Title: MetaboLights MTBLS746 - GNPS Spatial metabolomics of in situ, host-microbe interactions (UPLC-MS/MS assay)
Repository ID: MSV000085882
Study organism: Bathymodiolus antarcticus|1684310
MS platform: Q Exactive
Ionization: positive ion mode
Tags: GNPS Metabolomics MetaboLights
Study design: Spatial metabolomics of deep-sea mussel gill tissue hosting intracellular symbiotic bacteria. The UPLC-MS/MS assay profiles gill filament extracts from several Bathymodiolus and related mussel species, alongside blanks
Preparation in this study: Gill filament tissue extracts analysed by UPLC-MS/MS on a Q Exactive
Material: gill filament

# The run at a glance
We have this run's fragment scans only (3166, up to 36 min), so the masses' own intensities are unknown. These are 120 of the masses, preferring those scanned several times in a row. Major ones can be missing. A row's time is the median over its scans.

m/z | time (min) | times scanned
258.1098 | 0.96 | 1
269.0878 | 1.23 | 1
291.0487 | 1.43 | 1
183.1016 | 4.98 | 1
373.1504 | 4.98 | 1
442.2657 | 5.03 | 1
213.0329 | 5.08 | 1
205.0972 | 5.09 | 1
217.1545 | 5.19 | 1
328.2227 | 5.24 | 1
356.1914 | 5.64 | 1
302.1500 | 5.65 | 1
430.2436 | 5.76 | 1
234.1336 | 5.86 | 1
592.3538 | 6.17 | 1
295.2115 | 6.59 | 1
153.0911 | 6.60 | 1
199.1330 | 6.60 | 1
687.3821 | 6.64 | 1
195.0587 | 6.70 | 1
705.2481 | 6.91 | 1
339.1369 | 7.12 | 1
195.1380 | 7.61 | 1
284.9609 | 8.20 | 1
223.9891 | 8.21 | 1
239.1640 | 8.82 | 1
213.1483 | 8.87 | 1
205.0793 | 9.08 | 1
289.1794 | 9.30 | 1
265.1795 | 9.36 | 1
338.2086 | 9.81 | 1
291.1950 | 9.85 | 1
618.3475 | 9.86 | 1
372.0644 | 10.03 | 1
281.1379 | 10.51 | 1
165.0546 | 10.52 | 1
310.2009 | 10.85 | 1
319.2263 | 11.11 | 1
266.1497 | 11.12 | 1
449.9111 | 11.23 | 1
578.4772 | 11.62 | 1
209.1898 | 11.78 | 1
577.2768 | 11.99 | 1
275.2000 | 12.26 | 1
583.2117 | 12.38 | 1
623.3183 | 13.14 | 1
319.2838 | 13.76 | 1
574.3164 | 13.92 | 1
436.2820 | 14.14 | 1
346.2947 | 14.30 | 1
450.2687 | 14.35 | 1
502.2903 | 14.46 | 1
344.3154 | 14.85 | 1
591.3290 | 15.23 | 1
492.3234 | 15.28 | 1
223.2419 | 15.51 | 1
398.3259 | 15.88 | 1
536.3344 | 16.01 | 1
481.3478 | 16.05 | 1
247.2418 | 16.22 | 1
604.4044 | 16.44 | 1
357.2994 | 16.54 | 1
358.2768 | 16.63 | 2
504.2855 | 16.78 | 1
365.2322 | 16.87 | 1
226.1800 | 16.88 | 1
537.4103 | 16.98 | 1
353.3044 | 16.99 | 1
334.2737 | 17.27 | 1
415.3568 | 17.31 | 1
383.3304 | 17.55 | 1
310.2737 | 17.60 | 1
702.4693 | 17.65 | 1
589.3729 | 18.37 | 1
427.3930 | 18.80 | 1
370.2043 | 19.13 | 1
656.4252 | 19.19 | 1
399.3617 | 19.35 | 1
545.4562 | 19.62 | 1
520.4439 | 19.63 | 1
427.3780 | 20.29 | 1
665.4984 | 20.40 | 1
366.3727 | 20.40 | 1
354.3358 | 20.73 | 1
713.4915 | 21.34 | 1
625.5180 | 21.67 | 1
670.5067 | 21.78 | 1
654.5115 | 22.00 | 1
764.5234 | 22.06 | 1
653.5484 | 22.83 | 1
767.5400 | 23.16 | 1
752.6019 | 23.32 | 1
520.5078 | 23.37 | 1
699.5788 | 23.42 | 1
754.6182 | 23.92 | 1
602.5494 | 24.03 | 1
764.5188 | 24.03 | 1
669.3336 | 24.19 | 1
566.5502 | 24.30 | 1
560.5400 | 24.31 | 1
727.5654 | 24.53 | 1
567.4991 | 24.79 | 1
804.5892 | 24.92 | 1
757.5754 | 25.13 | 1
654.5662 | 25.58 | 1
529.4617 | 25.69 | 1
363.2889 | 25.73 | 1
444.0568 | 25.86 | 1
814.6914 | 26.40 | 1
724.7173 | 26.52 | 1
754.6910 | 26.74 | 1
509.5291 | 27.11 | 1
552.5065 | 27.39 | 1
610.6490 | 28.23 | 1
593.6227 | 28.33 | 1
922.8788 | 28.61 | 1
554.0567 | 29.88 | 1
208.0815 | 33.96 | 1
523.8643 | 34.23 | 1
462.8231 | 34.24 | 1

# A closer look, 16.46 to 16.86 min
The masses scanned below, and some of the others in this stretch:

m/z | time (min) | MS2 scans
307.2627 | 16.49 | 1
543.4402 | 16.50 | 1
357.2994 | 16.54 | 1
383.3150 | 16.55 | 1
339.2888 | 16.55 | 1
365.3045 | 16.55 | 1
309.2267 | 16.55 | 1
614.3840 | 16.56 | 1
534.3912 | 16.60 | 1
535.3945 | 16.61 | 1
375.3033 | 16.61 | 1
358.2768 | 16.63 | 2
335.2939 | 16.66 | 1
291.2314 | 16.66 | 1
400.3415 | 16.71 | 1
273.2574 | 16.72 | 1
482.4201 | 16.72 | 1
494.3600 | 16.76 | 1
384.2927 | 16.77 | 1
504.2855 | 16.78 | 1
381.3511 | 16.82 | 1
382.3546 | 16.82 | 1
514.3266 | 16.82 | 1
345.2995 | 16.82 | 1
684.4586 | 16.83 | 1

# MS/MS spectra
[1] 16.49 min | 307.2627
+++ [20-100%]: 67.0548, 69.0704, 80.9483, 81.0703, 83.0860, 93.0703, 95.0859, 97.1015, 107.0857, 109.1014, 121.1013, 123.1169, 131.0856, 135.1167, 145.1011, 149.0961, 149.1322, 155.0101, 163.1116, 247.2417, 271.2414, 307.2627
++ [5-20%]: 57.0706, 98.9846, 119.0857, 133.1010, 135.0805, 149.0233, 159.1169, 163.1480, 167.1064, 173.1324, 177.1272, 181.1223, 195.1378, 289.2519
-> Likely formula C20H34O2 ([M+H]+, ion C20H35O2+). (p = 0.79).
Assigned peaks: 307.2627 = precursor; 247.2417 = C18H31+; 195.1378 = C12H19O2+; 181.1223 = C11H17O2+; 177.1272 = C12H17O+; 167.1064 = C10H15O2+; 163.1480 = C12H19+; 163.1116 = C11H15O+; 159.1169 = C12H15+; 149.1322 = C11H17+; 149.0961 = C10H13O+; 145.1011 = C11H13+; 135.1167 = C10H15+; 135.0805 = C9H11O+; 133.1010 = C10H13+; 131.0856 = C10H11+; 123.1169 = C9H15+; 121.1013 = C9H13+; 119.0857 = C9H11+; 109.1014 = C8H13+; 107.0857 = C8H11+; 97.1015 = C7H13+; 95.0859 = C7H11+; 93.0703 = C7H9+; 83.0860 = C6H11+; 81.0703 = C6H9+; 69.0704 = C5H9+; 67.0548 = C5H7+; 57.0706 = C4H9+

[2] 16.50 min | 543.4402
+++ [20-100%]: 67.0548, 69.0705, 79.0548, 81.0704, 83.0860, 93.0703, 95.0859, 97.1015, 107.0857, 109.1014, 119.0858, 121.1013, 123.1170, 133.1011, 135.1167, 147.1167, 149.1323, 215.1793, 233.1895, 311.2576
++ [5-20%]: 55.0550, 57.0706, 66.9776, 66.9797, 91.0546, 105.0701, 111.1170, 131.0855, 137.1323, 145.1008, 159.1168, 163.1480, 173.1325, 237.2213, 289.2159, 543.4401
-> Likely formula C35H60O5 ([M+H-H2O]+, ion C35H59O4+). (p = 0.93). Likely class: Glycerolipids.
Assigned peaks: 543.4401 = precursor; 289.2159 = C19H29O2+; 237.2213 = C16H29O+; 233.1895 = C16H25O+; 215.1793 = C16H23+; 173.1325 = C13H17+; 163.1480 = C12H19+; 159.1168 = C12H15+; 149.1323 = C11H17+; 147.1167 = C11H15+; 145.1008 = C11H13+; 137.1323 = C10H17+; 135.1167 = C10H15+; 133.1011 = C10H13+; 131.0855 = C10H11+; 123.1170 = C9H15+; 121.1013 = C9H13+; 119.0858 = C9H11+; 111.1170 = C8H15+; 109.1014 = C8H13+; 107.0857 = C8H11+; 105.0701 = C8H9+; 97.1015 = C7H13+; 95.0859 = C7H11+; 93.0703 = C7H9+; 91.0546 = C7H7+; 83.0860 = C6H11+; 81.0704 = C6H9+; 79.0548 = C6H7+; 69.0705 = C5H9+; 67.0548 = C5H7+; 57.0706 = C4H9+; 55.0550 = C4H7+

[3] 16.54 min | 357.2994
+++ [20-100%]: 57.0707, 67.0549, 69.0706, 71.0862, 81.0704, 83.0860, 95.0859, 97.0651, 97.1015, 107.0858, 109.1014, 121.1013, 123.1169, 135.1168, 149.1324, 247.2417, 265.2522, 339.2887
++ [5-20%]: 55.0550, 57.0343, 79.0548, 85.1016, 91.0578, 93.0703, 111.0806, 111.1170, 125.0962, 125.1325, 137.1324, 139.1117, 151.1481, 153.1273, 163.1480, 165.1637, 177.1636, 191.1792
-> [M+H]+ of MG 18:1, C21H40O4. (p = 0.97).
Assigned peaks: 247.2417 = C18H31+; 191.1792 = C14H23+; 177.1636 = C13H21+; 165.1637 = C12H21+; 163.1480 = C12H19+; 153.1273 = C10H17O+; 151.1481 = C11H19+; 149.1324 = C11H17+; 139.1117 = C9H15O+; 137.1324 = C10H17+; 135.1168 = C10H15+; 125.1325 = C9H17+; 125.0962 = C8H13O+; 123.1169 = C9H15+; 121.1013 = C9H13+; 111.1170 = C8H15+; 111.0806 = C7H11O+; 109.1014 = C8H13+; 107.0858 = C8H11+; 97.1015 = C7H13+; 97.0651 = C6H9O+; 95.0859 = C7H11+; 93.0703 = C7H9+; 85.1016 = C6H13+; 83.0860 = C6H11+; 81.0704 = C6H9+; 79.0548 = C6H7+; 71.0862 = C5H11+; 69.0706 = C5H9+; 67.0549 = C5H7+; 57.0707 = C4H9+; 57.0343 = C3H5O+; 55.0550 = C4H7+

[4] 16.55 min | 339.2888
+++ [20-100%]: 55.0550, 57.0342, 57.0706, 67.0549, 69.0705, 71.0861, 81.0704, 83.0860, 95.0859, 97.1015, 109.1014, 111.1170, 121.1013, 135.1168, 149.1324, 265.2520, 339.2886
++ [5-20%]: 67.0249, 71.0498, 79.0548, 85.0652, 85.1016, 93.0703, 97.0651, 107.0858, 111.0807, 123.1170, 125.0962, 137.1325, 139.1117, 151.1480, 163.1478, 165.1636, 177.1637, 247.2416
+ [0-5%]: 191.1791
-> Comes out with scan 3, and together they fit one molecule, C21H40O4, as [M+H]+ there and [M+H-H2O]+ here. So this ion is probably C21H39O3+.
Assigned peaks: 339.2886 = precursor; 247.2416 = C18H31+; 191.1791 = C14H23+; 177.1637 = C13H21+; 165.1636 = C12H21+; 163.1478 = C12H19+; 151.1480 = C11H19+; 149.1324 = C11H17+; 139.1117 = C9H15O+; 137.1325 = C10H17+; 135.1168 = C10H15+; 125.0962 = C8H13O+; 123.1170 = C9H15+; 121.1013 = C9H13+; 111.1170 = C8H15+; 111.0807 = C7H11O+; 109.1014 = C8H13+; 107.0858 = C8H11+; 97.1015 = C7H13+; 97.0651 = C6H9O+; 95.0859 = C7H11+; 93.0703 = C7H9+; 85.1016 = C6H13+; 85.0652 = C5H9O+; 83.0860 = C6H11+; 81.0704 = C6H9+; 79.0548 = C6H7+; 71.0861 = C5H11+; 71.0498 = C4H7O+; 69.0705 = C5H9+; 67.0549 = C5H7+; 57.0706 = C4H9+; 57.0342 = C3H5O+; 55.0550 = C4H7+

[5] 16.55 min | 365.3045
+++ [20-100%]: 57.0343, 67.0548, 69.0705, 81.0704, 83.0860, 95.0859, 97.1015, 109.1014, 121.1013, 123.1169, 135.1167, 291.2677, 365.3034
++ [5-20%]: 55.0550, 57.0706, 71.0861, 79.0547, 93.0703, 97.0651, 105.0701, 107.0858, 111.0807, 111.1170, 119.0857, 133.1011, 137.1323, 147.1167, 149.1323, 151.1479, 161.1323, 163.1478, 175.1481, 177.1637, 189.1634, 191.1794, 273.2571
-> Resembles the [M+H-H2O]+ spectrum of MG 18:1 (m/z 339.2894); the precursor differs by +C2H2. That gives C23H41O3+. Likely change: C2H2 more (two carbons and a double bond). Treat the relationship as a lead only.
Assigned peaks: 365.3034 = precursor; 191.1794 = C14H23+; 189.1634 = C14H21+; 177.1637 = C13H21+; 175.1481 = C13H19+; 163.1478 = C12H19+; 161.1323 = C12H17+; 151.1479 = C11H19+; 149.1323 = C11H17+; 147.1167 = C11H15+; 137.1323 = C10H17+; 135.1167 = C10H15+; 133.1011 = C10H13+; 123.1169 = C9H15+; 121.1013 = C9H13+; 119.0857 = C9H11+; 111.1170 = C8H15+; 111.0807 = C7H11O+; 109.1014 = C8H13+; 107.0858 = C8H11+; 105.0701 = C8H9+; 97.1015 = C7H13+; 97.0651 = C6H9O+; 95.0859 = C7H11+; 93.0703 = C7H9+; 83.0860 = C6H11+; 81.0704 = C6H9+; 79.0547 = C6H7+; 71.0861 = C5H11+; 69.0705 = C5H9+; 67.0548 = C5H7+; 57.0706 = C4H9+; 57.0343 = C3H5O+; 55.0550 = C4H7+

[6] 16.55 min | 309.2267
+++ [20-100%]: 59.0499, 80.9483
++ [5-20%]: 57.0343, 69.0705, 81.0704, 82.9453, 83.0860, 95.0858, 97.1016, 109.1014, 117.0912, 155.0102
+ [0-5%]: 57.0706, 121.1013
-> Likely formula C15H32O6 ([M+H]+, ion C15H33O6+). (p = 0.88). Likely class: Organooxygen compounds.
Assigned peaks: 121.1013 = C9H13+; 117.0912 = C6H13O2+; 109.1014 = C8H13+; 97.1016 = C7H13+; 95.0858 = C7H11+; 83.0860 = C6H11+; 81.0704 = C6H9+; 69.0705 = C5H9+; 59.0499 = C3H7O+; 57.0706 = C4H9+; 57.0343 = C3H5O+

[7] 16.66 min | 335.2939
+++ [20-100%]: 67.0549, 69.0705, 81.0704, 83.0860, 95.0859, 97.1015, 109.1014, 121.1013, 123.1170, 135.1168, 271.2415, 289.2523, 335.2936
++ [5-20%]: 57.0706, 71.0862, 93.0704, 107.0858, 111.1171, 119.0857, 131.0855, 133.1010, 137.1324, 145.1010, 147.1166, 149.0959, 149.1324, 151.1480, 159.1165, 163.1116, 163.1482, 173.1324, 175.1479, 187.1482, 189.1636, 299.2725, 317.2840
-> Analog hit: FA 20:2;O | [M+H-H2O]+ | delta +28.0313 | +C2H4. That gives C22H39O2+. Probably C2H4 more (chain two carbons longer, or two methyls); the site is not known. The scaffold is a hypothesis.
Assigned peaks: 335.2936 = precursor; 317.2840 = C22H37O+; 289.2523 = C20H33O+; 189.1636 = C14H21+; 175.1479 = C13H19+; 173.1324 = C13H17+; 163.1482 = C12H19+; 163.1116 = C11H15O+; 159.1165 = C12H15+; 151.1480 = C11H19+; 149.1324 = C11H17+; 149.0959 = C10H13O+; 147.1166 = C11H15+; 145.1010 = C11H13+; 137.1324 = C10H17+; 135.1168 = C10H15+; 133.1010 = C10H13+; 131.0855 = C10H11+; 123.1170 = C9H15+; 121.1013 = C9H13+; 119.0857 = C9H11+; 111.1171 = C8H15+; 109.1014 = C8H13+; 107.0858 = C8H11+; 97.1015 = C7H13+; 95.0859 = C7H11+; 93.0704 = C7H9+; 83.0860 = C6H11+; 81.0704 = C6H9+; 71.0862 = C5H11+; 69.0705 = C5H9+; 67.0549 = C5H7+; 57.0706 = C4H9+

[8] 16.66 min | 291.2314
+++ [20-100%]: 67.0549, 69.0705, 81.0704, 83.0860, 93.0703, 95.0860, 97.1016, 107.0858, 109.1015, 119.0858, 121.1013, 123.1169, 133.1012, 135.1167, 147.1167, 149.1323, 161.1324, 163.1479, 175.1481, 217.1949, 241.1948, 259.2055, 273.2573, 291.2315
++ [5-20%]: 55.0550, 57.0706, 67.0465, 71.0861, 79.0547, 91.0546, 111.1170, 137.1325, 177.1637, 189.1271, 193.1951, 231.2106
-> Composition C19H31O2+; not identified further. (p = 1.00).
Assigned peaks: 291.2315 = precursor; 259.2055 = C18H27O+; 241.1948 = C18H25+; 231.2106 = C17H27+; 217.1949 = C16H25+; 193.1951 = C14H25+; 189.1271 = C13H17O+; 177.1637 = C13H21+; 175.1481 = C13H19+; 163.1479 = C12H19+; 161.1324 = C12H17+; 149.1323 = C11H17+; 147.1167 = C11H15+; 137.1325 = C10H17+; 135.1167 = C10H15+; 133.1012 = C10H13+; 123.1169 = C9H15+; 121.1013 = C9H13+; 119.0858 = C9H11+; 111.1170 = C8H15+; 109.1015 = C8H13+; 107.0858 = C8H11+; 97.1016 = C7H13+; 95.0860 = C7H11+; 93.0703 = C7H9+; 91.0546 = C7H7+; 83.0860 = C6H11+; 81.0704 = C6H9+; 79.0547 = C6H7+; 71.0861 = C5H11+; 69.0705 = C5H9+; 67.0549 = C5H7+; 57.0706 = C4H9+; 55.0550 = C4H7+

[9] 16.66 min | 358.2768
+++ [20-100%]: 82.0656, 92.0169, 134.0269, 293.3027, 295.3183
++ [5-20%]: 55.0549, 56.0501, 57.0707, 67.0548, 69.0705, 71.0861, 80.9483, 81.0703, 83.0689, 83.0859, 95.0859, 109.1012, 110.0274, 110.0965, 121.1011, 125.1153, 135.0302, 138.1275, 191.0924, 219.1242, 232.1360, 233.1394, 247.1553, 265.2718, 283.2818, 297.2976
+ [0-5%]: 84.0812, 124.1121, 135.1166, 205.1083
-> Small ions: 138.1275 C9H16N+, 121.1011 C9H13+, 110.0965 C7H12N+, 109.1012 C8H13+, 95.0859 C7H11+, 83.0859 C6H11+, 82.0656 C5H8N+, 81.0703 C6H9+, 71.0861 C5H11+, 69.0705 C5H9+, 67.0548 C5H7+.

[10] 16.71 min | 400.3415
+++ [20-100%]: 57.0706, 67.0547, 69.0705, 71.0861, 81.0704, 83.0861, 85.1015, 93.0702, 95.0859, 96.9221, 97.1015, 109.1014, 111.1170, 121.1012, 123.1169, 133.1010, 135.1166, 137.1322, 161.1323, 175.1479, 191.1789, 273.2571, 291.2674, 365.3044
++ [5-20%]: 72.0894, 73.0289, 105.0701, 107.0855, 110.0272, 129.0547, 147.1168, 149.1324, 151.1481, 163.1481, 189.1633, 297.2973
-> Tentatively the lipid MG 20:2 (C23H42O4, [M+NH4]+). (p = 0.91).
Assigned peaks: 191.1789 = C14H23+; 189.1633 = C14H21+; 175.1479 = C13H19+; 163.1481 = C12H19+; 161.1323 = C12H17+; 151.1481 = C11H19+; 149.1324 = C11H17+; 147.1168 = C11H15+; 137.1322 = C10H17+; 135.1166 = C10H15+; 133.1010 = C10H13+; 129.0547 = C6H9O3+; 123.1169 = C9H15+; 121.1012 = C9H13+; 111.1170 = C8H15+; 109.1014 = C8H13+; 107.0855 = C8H11+; 105.0701 = C8H9+; 97.1015 = C7H13+; 95.0859 = C7H11+; 93.0702 = C7H9+; 85.1015 = C6H13+; 83.0861 = C6H11+; 81.0704 = C6H9+; 73.0289 = C3H5O2+; 71.0861 = C5H11+; 69.0705 = C5H9+; 67.0547 = C5H7+; 57.0706 = C4H9+

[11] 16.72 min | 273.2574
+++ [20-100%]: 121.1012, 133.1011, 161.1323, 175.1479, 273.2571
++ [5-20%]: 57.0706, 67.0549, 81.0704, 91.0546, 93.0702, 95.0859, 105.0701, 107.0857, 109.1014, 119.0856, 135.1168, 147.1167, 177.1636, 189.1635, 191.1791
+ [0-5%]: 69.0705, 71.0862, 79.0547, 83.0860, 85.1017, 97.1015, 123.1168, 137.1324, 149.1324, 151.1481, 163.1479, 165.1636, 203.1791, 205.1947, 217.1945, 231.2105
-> Composition C20H33+; not identified further. (p = 1.00).
Assigned peaks: 273.2571 = precursor; 231.2105 = C17H27+; 205.1947 = C15H25+; 203.1791 = C15H23+; 191.1791 = C14H23+; 189.1635 = C14H21+; 177.1636 = C13H21+; 175.1479 = C13H19+; 165.1636 = C12H21+; 163.1479 = C12H19+; 161.1323 = C12H17+; 151.1481 = C11H19+; 149.1324 = C11H17+; 147.1167 = C11H15+; 137.1324 = C10H17+; 135.1168 = C10H15+; 133.1011 = C10H13+; 123.1168 = C9H15+; 121.1012 = C9H13+; 119.0856 = C9H11+; 109.1014 = C8H13+; 107.0857 = C8H11+; 105.0701 = C8H9+; 97.1015 = C7H13+; 95.0859 = C7H11+; 93.0702 = C7H9+; 91.0546 = C7H7+; 85.1017 = C6H13+; 83.0860 = C6H11+; 81.0704 = C6H9+; 79.0547 = C6H7+; 71.0862 = C5H11+; 69.0705 = C5H9+; 67.0549 = C5H7+; 57.0706 = C4H9+

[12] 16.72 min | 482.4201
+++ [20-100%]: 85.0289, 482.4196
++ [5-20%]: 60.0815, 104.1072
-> acylcarnitine; CAR 22:1; C29H55NO4; [M+H]+.
Assigned peaks: 482.4196 = precursor; 104.1072 = C5H14NO+; 85.0289 = C4H5O2+; 60.0815 = C3H10N+

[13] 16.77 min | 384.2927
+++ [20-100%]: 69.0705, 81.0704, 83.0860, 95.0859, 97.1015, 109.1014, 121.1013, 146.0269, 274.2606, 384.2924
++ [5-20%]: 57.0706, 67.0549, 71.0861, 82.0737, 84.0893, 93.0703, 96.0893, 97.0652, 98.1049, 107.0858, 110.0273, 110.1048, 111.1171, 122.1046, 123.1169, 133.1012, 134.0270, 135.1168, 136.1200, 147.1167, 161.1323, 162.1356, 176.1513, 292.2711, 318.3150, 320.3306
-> Small ions: 161.1323 C12H17+, 147.1167 C11H15+, 135.1168 C10H15+, 133.1012 C10H13+, 123.1169 C9H15+, 121.1013 C9H13+, 111.1171 C8H15+, 109.1014 C8H13+, 107.0858 C8H11+, 97.1015 C7H13+, 97.0652 C6H9O+, 95.0859 C7H11+, 93.0703 C7H9+, 83.0860 C6H11+, 81.0704 C6H9+, 71.0861 C5H11+, 69.0705 C5H9+, 67.0549 C5H7+. Tentative formulas, best first: C22H42NO2S+ 0.21.

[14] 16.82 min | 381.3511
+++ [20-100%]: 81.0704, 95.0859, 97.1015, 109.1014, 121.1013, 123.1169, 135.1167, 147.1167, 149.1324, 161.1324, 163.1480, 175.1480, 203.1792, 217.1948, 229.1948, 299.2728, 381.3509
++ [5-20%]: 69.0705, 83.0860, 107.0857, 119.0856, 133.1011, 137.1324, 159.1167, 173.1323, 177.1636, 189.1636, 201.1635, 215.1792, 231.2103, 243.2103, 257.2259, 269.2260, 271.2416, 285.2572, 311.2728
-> Composition C28H45+; not identified further. (p = 0.98). Likely class: Steroids and steroid derivatives.
Assigned peaks: 381.3509 = precursor; 269.2260 = C20H29+; 243.2103 = C18H27+; 231.2103 = C17H27+; 229.1948 = C17H25+; 217.1948 = C16H25+; 215.1792 = C16H23+; 203.1792 = C15H23+; 201.1635 = C15H21+; 189.1636 = C14H21+; 177.1636 = C13H21+; 175.1480 = C13H19+; 173.1323 = C13H17+; 163.1480 = C12H19+; 161.1324 = C12H17+; 159.1167 = C12H15+; 149.1324 = C11H17+; 147.1167 = C11H15+; 137.1324 = C10H17+; 135.1167 = C10H15+; 133.1011 = C10H13+; 123.1169 = C9H15+; 121.1013 = C9H13+; 119.0856 = C9H11+; 109.1014 = C8H13+; 107.0857 = C8H11+; 97.1015 = C7H13+; 95.0859 = C7H11+; 83.0860 = C6H11+; 81.0704 = C6H9+; 69.0705 = C5H9+

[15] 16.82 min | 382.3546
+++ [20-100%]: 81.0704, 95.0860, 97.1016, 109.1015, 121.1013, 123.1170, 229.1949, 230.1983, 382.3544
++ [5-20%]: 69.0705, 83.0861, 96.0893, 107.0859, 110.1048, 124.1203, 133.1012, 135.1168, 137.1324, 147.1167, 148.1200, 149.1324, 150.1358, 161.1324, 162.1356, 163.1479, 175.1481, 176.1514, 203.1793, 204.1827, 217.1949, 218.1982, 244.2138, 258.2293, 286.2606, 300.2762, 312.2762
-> Composition C28H45+; not identified further. (p = 0.94) Likely class: Steroids and steroid derivatives. What was isolated is the M+1 isotope of that ion.

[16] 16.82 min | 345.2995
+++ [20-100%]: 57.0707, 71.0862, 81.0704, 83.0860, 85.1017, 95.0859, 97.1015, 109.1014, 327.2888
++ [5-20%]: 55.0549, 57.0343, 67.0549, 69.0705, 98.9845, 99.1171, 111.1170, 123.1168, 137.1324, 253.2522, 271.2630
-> Probably MG 17:0, C20H40O4, as [M+H]+. (p = 0.77).
Assigned peaks: 271.2630 = C17H35O2+; 253.2522 = C17H33O+; 137.1324 = C10H17+; 123.1168 = C9H15+; 111.1170 = C8H15+; 109.1014 = C8H13+; 99.1171 = C7H15+; 97.1015 = C7H13+; 95.0859 = C7H11+; 85.1017 = C6H13+; 83.0860 = C6H11+; 81.0704 = C6H9+; 71.0862 = C5H11+; 69.0705 = C5H9+; 67.0549 = C5H7+; 57.0707 = C4H9+; 57.0343 = C3H5O+; 55.0549 = C4H7+

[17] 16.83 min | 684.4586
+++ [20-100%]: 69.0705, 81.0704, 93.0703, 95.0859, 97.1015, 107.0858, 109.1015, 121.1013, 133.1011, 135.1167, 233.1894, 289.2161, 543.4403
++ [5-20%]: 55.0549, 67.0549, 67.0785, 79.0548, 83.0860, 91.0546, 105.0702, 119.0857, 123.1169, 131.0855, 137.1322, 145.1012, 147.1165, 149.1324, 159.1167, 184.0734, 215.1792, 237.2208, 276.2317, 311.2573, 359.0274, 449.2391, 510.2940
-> Tentative composition C37H67NO8P+. (p = 0.83).
Assigned peaks: 543.4403 = C35H59O4+; 289.2161 = C19H29O2+; 215.1792 = C16H23+; 184.0734 = C5H15NO4P+; 159.1167 = C12H15+; 149.1324 = C11H17+; 147.1165 = C11H15+; 145.1012 = C11H13+; 137.1322 = C10H17+; 135.1167 = C10H15+; 133.1011 = C10H13+; 131.0855 = C10H11+; 123.1169 = C9H15+; 121.1013 = C9H13+; 119.0857 = C9H11+; 109.1015 = C8H13+; 107.0858 = C8H11+; 105.0702 = C8H9+; 97.1015 = C7H13+; 95.0859 = C7H11+; 93.0703 = C7H9+; 91.0546 = C7H7+; 83.0860 = C6H11+; 81.0704 = C6H9+; 79.0548 = C6H7+; 69.0705 = C5H9+; 67.0549 = C5H7+; 55.0549 = C4H7+

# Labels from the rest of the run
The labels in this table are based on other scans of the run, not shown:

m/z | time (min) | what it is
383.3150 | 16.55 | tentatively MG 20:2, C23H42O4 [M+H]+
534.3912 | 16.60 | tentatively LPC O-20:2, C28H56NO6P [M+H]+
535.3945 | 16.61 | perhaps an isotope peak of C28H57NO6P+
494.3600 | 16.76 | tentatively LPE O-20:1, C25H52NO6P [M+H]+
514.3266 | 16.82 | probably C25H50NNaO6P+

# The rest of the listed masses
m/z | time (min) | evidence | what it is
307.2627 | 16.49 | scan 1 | probably C20H34O2 [M+H]+
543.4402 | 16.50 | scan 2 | probably C35H60O5 [M+H-H2O]+
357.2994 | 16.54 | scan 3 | MG 18:1, C21H40O4 [M+H]+
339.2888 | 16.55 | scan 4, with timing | probably [M+H-H2O]+ of the molecule that gives 357.2994 (MG 18:1)
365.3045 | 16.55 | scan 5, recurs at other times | C23H41O3+ (perhaps background, or a peak's tail)
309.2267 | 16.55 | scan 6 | probably C15H32O6 [M+H]+
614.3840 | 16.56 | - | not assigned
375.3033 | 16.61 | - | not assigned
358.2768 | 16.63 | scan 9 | not assigned
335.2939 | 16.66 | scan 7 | C22H39O2+
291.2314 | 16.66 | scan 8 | C19H31O2+
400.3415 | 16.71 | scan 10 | tentatively MG 20:2, C23H42O4 [M+NH4]+
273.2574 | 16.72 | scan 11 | C20H33+
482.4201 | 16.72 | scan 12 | CAR 22:1, C29H55NO4 [M+H]+
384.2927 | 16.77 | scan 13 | not assigned
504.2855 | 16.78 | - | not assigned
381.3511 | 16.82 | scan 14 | C28H45+
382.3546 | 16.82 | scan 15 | perhaps an isotope peak of C28H45+
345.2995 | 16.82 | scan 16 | likely MG 17:0, C20H40O4 [M+H]+
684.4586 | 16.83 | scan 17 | tentatively C37H67NO8P+

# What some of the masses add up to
- At 16.54 min, 2 masses probably come from one molecule, MG 18:1 (C21H40O4): 357.2994 [M+H]+ and 339.2888 [M+H-H2O]+.